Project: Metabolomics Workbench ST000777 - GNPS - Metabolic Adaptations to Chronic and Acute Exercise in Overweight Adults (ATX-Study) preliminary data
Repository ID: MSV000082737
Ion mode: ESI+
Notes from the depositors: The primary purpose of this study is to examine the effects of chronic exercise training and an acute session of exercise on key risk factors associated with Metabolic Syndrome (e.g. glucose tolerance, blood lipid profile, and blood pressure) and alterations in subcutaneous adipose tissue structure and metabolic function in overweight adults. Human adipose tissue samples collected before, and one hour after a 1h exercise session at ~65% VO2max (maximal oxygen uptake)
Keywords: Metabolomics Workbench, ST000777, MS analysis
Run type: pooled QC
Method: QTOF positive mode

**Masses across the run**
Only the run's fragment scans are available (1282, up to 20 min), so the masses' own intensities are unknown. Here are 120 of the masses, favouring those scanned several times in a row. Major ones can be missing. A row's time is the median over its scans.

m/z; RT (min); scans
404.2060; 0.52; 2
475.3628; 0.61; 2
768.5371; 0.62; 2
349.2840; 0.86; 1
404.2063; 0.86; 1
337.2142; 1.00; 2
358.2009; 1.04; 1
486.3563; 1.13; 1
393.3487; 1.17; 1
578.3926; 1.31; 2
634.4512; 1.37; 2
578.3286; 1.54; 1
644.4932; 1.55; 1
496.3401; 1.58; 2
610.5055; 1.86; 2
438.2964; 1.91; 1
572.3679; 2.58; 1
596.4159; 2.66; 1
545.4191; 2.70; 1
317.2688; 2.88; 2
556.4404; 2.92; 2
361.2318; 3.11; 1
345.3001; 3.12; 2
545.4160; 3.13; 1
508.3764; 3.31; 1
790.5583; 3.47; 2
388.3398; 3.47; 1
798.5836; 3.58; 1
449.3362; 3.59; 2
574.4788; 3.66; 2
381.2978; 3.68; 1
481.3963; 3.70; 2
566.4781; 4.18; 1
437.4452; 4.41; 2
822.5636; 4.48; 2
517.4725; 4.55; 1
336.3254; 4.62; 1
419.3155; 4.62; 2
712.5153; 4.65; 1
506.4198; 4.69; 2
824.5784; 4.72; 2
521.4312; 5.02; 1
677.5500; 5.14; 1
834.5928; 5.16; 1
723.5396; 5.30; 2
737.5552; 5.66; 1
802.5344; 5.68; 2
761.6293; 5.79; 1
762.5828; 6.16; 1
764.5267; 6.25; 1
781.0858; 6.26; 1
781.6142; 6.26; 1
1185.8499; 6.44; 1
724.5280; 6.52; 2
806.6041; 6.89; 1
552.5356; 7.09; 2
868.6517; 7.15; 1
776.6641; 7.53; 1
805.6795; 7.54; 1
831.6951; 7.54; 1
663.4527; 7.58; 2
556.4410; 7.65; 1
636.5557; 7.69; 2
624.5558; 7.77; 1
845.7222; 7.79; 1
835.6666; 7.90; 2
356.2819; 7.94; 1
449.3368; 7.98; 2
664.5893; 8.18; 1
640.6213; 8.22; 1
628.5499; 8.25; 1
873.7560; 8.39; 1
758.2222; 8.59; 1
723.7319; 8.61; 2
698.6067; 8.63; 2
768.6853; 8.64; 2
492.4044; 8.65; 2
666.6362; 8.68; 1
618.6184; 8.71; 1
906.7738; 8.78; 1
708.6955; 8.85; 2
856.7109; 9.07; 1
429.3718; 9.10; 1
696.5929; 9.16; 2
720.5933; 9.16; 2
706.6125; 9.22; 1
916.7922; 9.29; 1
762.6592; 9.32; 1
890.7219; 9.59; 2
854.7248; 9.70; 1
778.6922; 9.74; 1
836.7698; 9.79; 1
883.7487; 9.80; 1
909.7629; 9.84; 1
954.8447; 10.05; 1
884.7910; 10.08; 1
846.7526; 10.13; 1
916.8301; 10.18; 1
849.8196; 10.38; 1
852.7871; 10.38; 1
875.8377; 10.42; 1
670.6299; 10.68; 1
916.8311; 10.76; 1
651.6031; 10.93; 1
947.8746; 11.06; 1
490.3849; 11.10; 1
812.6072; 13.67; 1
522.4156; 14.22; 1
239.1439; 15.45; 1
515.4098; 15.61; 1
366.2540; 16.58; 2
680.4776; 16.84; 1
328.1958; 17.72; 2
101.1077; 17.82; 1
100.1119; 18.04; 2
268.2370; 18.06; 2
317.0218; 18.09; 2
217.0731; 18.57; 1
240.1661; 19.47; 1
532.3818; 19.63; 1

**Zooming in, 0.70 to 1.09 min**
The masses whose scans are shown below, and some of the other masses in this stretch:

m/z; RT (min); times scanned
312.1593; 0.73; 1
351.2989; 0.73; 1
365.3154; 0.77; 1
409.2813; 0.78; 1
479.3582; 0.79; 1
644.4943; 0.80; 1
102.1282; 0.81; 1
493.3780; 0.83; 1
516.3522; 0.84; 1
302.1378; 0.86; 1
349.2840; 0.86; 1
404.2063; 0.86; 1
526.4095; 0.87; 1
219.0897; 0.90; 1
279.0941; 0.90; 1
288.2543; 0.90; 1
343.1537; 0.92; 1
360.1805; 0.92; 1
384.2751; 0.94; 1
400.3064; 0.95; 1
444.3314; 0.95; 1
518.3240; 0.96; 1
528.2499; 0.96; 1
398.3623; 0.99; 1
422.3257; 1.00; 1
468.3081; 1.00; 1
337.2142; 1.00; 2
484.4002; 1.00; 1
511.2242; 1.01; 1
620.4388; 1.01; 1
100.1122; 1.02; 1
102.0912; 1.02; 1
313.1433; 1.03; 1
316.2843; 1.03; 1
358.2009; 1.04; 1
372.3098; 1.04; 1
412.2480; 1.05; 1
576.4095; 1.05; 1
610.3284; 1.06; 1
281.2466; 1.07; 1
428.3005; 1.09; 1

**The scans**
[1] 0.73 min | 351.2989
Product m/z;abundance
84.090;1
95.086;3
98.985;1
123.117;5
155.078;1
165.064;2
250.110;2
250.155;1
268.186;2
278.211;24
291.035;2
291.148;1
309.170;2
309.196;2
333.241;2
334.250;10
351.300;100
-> Low-mass fragments fit 123.117 C9H15+, 95.086 C7H11+.

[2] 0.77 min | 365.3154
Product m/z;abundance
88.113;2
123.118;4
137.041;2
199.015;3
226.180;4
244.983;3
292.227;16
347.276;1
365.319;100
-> Low-mass fragments fit 123.118 C9H15+, 88.113 C5H14N+.

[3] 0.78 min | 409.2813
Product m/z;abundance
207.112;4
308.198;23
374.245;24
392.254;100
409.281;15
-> Best ion formula, uncertain: C21H37N4O4+. (p = 0.89).
Fragment ions: 308.198 = C16H26N3O3+ | 374.245 = C21H32N3O3+ | 392.254 = C21H34N3O4+ | 409.281 = C21H37N4O4+ precursor
Structure candidates for C21H33N3O4 [M+NH4]+, most likely first: CC(C)(C)C(=O)Nc1cc(NC(=O)C(C)(C)C)c(O)c(NC(=O)C(C)(C)C)c1 (in silico) (0.17) | something else (0.83)

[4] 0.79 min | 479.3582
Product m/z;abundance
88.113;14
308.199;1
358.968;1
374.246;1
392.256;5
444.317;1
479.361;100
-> Low-mass fragments fit 88.113 C5H14N+. Candidate ion formulas, none certain: C26H47N4O4+, score 0.23.

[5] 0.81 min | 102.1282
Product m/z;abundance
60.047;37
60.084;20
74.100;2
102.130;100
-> Best ion formula, uncertain: C6H16N+.

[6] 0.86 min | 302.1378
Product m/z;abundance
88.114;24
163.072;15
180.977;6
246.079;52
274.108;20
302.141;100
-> Best ion formula, uncertain: C17H20NO4+.

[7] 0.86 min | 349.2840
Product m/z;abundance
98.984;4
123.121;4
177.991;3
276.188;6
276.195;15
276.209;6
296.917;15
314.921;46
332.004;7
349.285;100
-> Best ion formula, uncertain: C21H37N2O2+. A better scan would help confirm this.

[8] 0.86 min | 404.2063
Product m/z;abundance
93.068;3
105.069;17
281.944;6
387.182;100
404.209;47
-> Best ion formula, uncertain: C22H30NO6+. (p = 0.55).
Fragment ions: 387.182 = C22H27O6+ | 404.209 = C22H30NO6+ precursor
Structure candidates for C22H26O6 [M+NH4]+, most likely first: Schisanhenol B, COc1cc2c(c(O)c1OC)-c1c(cc3c(c1OC)OCO3)CC(C)C(C)C2 (0.22) | (+)Gomisin-M2, COc1cc2c(c(OC)c1OC)-c1c(cc3c(c1O)OCO3)CC(C)C(C)C2 (0.05) | something else (0.73)

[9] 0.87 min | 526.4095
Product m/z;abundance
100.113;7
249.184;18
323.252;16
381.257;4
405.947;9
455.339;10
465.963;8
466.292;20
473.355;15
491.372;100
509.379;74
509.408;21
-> Best ion formula, uncertain: C30H56NO6+. Another ion of the same compound would help confirm this.

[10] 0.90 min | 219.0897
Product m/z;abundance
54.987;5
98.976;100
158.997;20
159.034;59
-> Reads as metal adduct ion. (p = 0.71)

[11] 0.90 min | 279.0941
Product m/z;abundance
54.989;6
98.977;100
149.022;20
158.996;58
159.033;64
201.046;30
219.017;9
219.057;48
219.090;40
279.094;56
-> Reads as metal adduct ion. (p = 0.62)

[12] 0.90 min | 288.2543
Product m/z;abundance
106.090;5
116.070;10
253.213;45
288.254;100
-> Best ion formula, uncertain: C16H34NO3+. A better scan would help confirm this.

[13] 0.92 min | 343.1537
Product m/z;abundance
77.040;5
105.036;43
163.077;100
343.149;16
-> Tentatively Di(propylene glycol) dibenzoate, CC(COCC(C)OC(=O)c1ccccc1)OC(=O)c1ccccc1 (C20H22O5, [M+H]+). (p = 0.69). Class: Benzene and substituted derivatives.
Fragment ions: 77.040 = C6H5+ | 163.077 = C10H11O2+
Structure candidates for C20H22O5 [M+H]+, most likely first: Di(propylene glycol) dibenzoate, CC(COCC(C)OC(=O)c1ccccc1)OC(=O)c1ccccc1 (0.69) | 2-(2-benzoyloxypropoxy)propyl benzoate, CC(COC(=O)c1ccccc1)OCC(C)OC(=O)c1ccccc1 (0.09) | 3-(3-benzoyloxypropoxy)propyl benzoate, O=C(OCCCOCCCOC(=O)c1ccccc1)c1ccccc1 (0.08) | 2-(1-benzoyloxypropan-2-yloxy)propyl benzoate, CC(COC(=O)c1ccccc1)OC(C)COC(=O)c1ccccc1 (0.08) | something else (0.06)

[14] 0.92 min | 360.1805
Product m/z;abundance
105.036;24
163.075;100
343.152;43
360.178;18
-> Comes out with scan 13, and together they fit one molecule, C20H22O5, as [M+H]+ there and [M+NH4]+ here. Tentatively Di(propylene glycol) dibenzoate, CC(COCC(C)OC(=O)c1ccccc1)OC(=O)c1ccccc1 or a related isomer (C20H22O5, [M+NH4]+). (p = 0.58).
Fragment ions: 163.075 = C10H11O2+
Structure candidates for C20H22O5 [M+NH4]+, most likely first: Di(propylene glycol) dibenzoate, CC(COCC(C)OC(=O)c1ccccc1)OC(=O)c1ccccc1 (0.40) | 3-(3-benzoyloxypropoxy)propyl benzoate, O=C(OCCCOCCCOC(=O)c1ccccc1)c1ccccc1 (0.08) | 2-(2-benzoyloxypropoxy)propyl benzoate, CC(COC(=O)c1ccccc1)OCC(C)OC(=O)c1ccccc1 (0.04) | 2-(1-benzoyloxypropan-2-yloxy)propyl benzoate, CC(COC(=O)c1ccccc1)OC(C)COC(=O)c1ccccc1 (0.03) | something else (0.45)

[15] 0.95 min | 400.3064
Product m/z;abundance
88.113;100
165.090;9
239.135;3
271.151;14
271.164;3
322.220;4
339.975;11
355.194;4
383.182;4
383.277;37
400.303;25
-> Best ion formula, uncertain: C22H42NO5+. A better scan would help confirm this. (p = 0.77)

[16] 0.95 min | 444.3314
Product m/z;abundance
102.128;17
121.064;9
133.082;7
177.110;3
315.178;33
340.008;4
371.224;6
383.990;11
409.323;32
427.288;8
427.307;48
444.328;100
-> Precursor loses NH3 to 427.307. Low-mass fragments fit 102.128 C6H16N+.

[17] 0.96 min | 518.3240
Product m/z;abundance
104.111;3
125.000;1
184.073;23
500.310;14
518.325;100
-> Probably LPC 18:3, C26H48NO7P, as [M+H]+. (p = 0.78).
Fragment ions: 184.073 = C5H15NO4P+ | 518.325 = C26H49NO7P+ precursor

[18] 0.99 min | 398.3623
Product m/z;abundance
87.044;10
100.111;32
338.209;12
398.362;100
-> Best ion formula, uncertain: C24H48NO3+.

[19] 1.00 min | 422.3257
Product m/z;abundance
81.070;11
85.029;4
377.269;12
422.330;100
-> Best ion formula, uncertain: C25H44NO4+. (p = 0.84).
Fragment ions: 81.070 = C6H9+ | 85.029 = C4H5O2+ | 377.269 = C23H37O4+ | 422.330 = C25H44NO4+ precursor

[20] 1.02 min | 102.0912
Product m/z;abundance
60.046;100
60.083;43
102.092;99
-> Best ion formula, uncertain: C5H12NO+.

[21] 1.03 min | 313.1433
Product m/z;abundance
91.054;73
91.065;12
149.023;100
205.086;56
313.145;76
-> The ion is C19H21O4+. (p = 1.00). Class: Benzene and substituted derivatives.
Fragment ions: 91.054 = C7H7+ | 205.086 = C12H13O3+ | 313.145 = C19H21O4+ precursor

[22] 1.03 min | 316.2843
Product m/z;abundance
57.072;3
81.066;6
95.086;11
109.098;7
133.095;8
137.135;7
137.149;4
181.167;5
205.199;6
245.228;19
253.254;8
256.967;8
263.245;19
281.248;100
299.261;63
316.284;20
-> Best ion formula, uncertain: C18H38NO3+. Another ion of the same compound would help confirm this. (p = 0.76).
Fragment ions: 95.086 = C7H11+ | 245.228 = C18H29+ | 253.254 = C17H33O+ | 281.248 = C18H33O2+ | 316.284 = C18H38NO3+ precursor

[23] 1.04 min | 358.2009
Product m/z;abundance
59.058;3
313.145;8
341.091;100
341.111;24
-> Best ion formula, uncertain: C21H28NO4+. Some main peaks are unassigned, so the spectrum may be mixed.

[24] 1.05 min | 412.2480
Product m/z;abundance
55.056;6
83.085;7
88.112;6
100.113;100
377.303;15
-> Candidate ion formulas, none certain: C25H34NO4+, score 0.71. The first would be C25H33NO4 as [M+H]+. Under C25H34NO4+: fragments: 100.113 C6H14N+, 88.112 C5H14N+, 83.085 C6H11+.

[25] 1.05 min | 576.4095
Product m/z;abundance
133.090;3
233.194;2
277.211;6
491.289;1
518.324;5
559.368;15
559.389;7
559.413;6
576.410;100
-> Best ion formula, uncertain: C30H58NO9+.

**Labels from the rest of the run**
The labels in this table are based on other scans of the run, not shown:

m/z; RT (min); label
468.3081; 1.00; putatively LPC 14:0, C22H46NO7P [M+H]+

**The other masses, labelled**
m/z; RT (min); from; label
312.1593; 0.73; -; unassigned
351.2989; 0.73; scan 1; unassigned
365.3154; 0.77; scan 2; unassigned
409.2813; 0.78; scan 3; tentatively C21H37N4O4+
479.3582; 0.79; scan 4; unassigned
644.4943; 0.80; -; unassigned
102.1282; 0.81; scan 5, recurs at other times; tentatively C6H16N+ (perhaps background, or a peak's tail)
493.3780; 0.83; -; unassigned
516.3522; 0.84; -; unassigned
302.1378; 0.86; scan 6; tentatively C17H20NO4+
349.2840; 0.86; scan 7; tentatively C21H37N2O2+
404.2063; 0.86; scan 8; tentatively C22H30NO6+
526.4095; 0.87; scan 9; tentatively C30H56NO6+
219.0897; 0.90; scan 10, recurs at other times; probably a metal adduct ion (perhaps background, or a peak's tail)
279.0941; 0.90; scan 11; probably a metal adduct ion
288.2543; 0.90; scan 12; tentatively C16H34NO3+
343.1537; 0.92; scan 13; tentatively Di(propylene glycol) dibenzoate, C20H22O5 [M+H]+, usually a lab contaminant
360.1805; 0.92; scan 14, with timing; probably [M+NH4]+ of the molecule that gives 343.1537 (tentatively Di(propylene glycol) dibenzoate), usually a lab contaminant
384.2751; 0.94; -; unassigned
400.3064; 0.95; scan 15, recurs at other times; tentatively C22H42NO5+ (perhaps background, or a peak's tail)
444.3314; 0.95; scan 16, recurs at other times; unassigned (perhaps background, or a peak's tail)
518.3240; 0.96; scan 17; likely LPC 18:3, C26H48NO7P [M+H]+
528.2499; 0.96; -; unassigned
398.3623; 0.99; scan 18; tentatively C24H48NO3+
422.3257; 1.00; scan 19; tentatively C25H44NO4+
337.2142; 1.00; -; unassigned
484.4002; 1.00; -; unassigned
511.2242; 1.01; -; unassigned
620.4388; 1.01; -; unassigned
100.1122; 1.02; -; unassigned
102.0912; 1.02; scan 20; tentatively C5H12NO+
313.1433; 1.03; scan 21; C19H21O4+
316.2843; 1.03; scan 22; tentatively C18H38NO3+
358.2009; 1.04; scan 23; tentatively C21H28NO4+ (the spectrum may be mixed)
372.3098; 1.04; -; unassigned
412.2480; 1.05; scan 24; unassigned
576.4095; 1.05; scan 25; tentatively C30H58NO9+
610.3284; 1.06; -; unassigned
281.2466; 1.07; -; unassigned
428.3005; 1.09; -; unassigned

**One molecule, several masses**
- At 0.92 min, 2 masses probably come from one molecule, tentatively Di(propylene glycol) dibenzoate (C20H22O5), usually a lab contaminant: 343.1537 [M+H]+ and 360.1805 [M+NH4]+.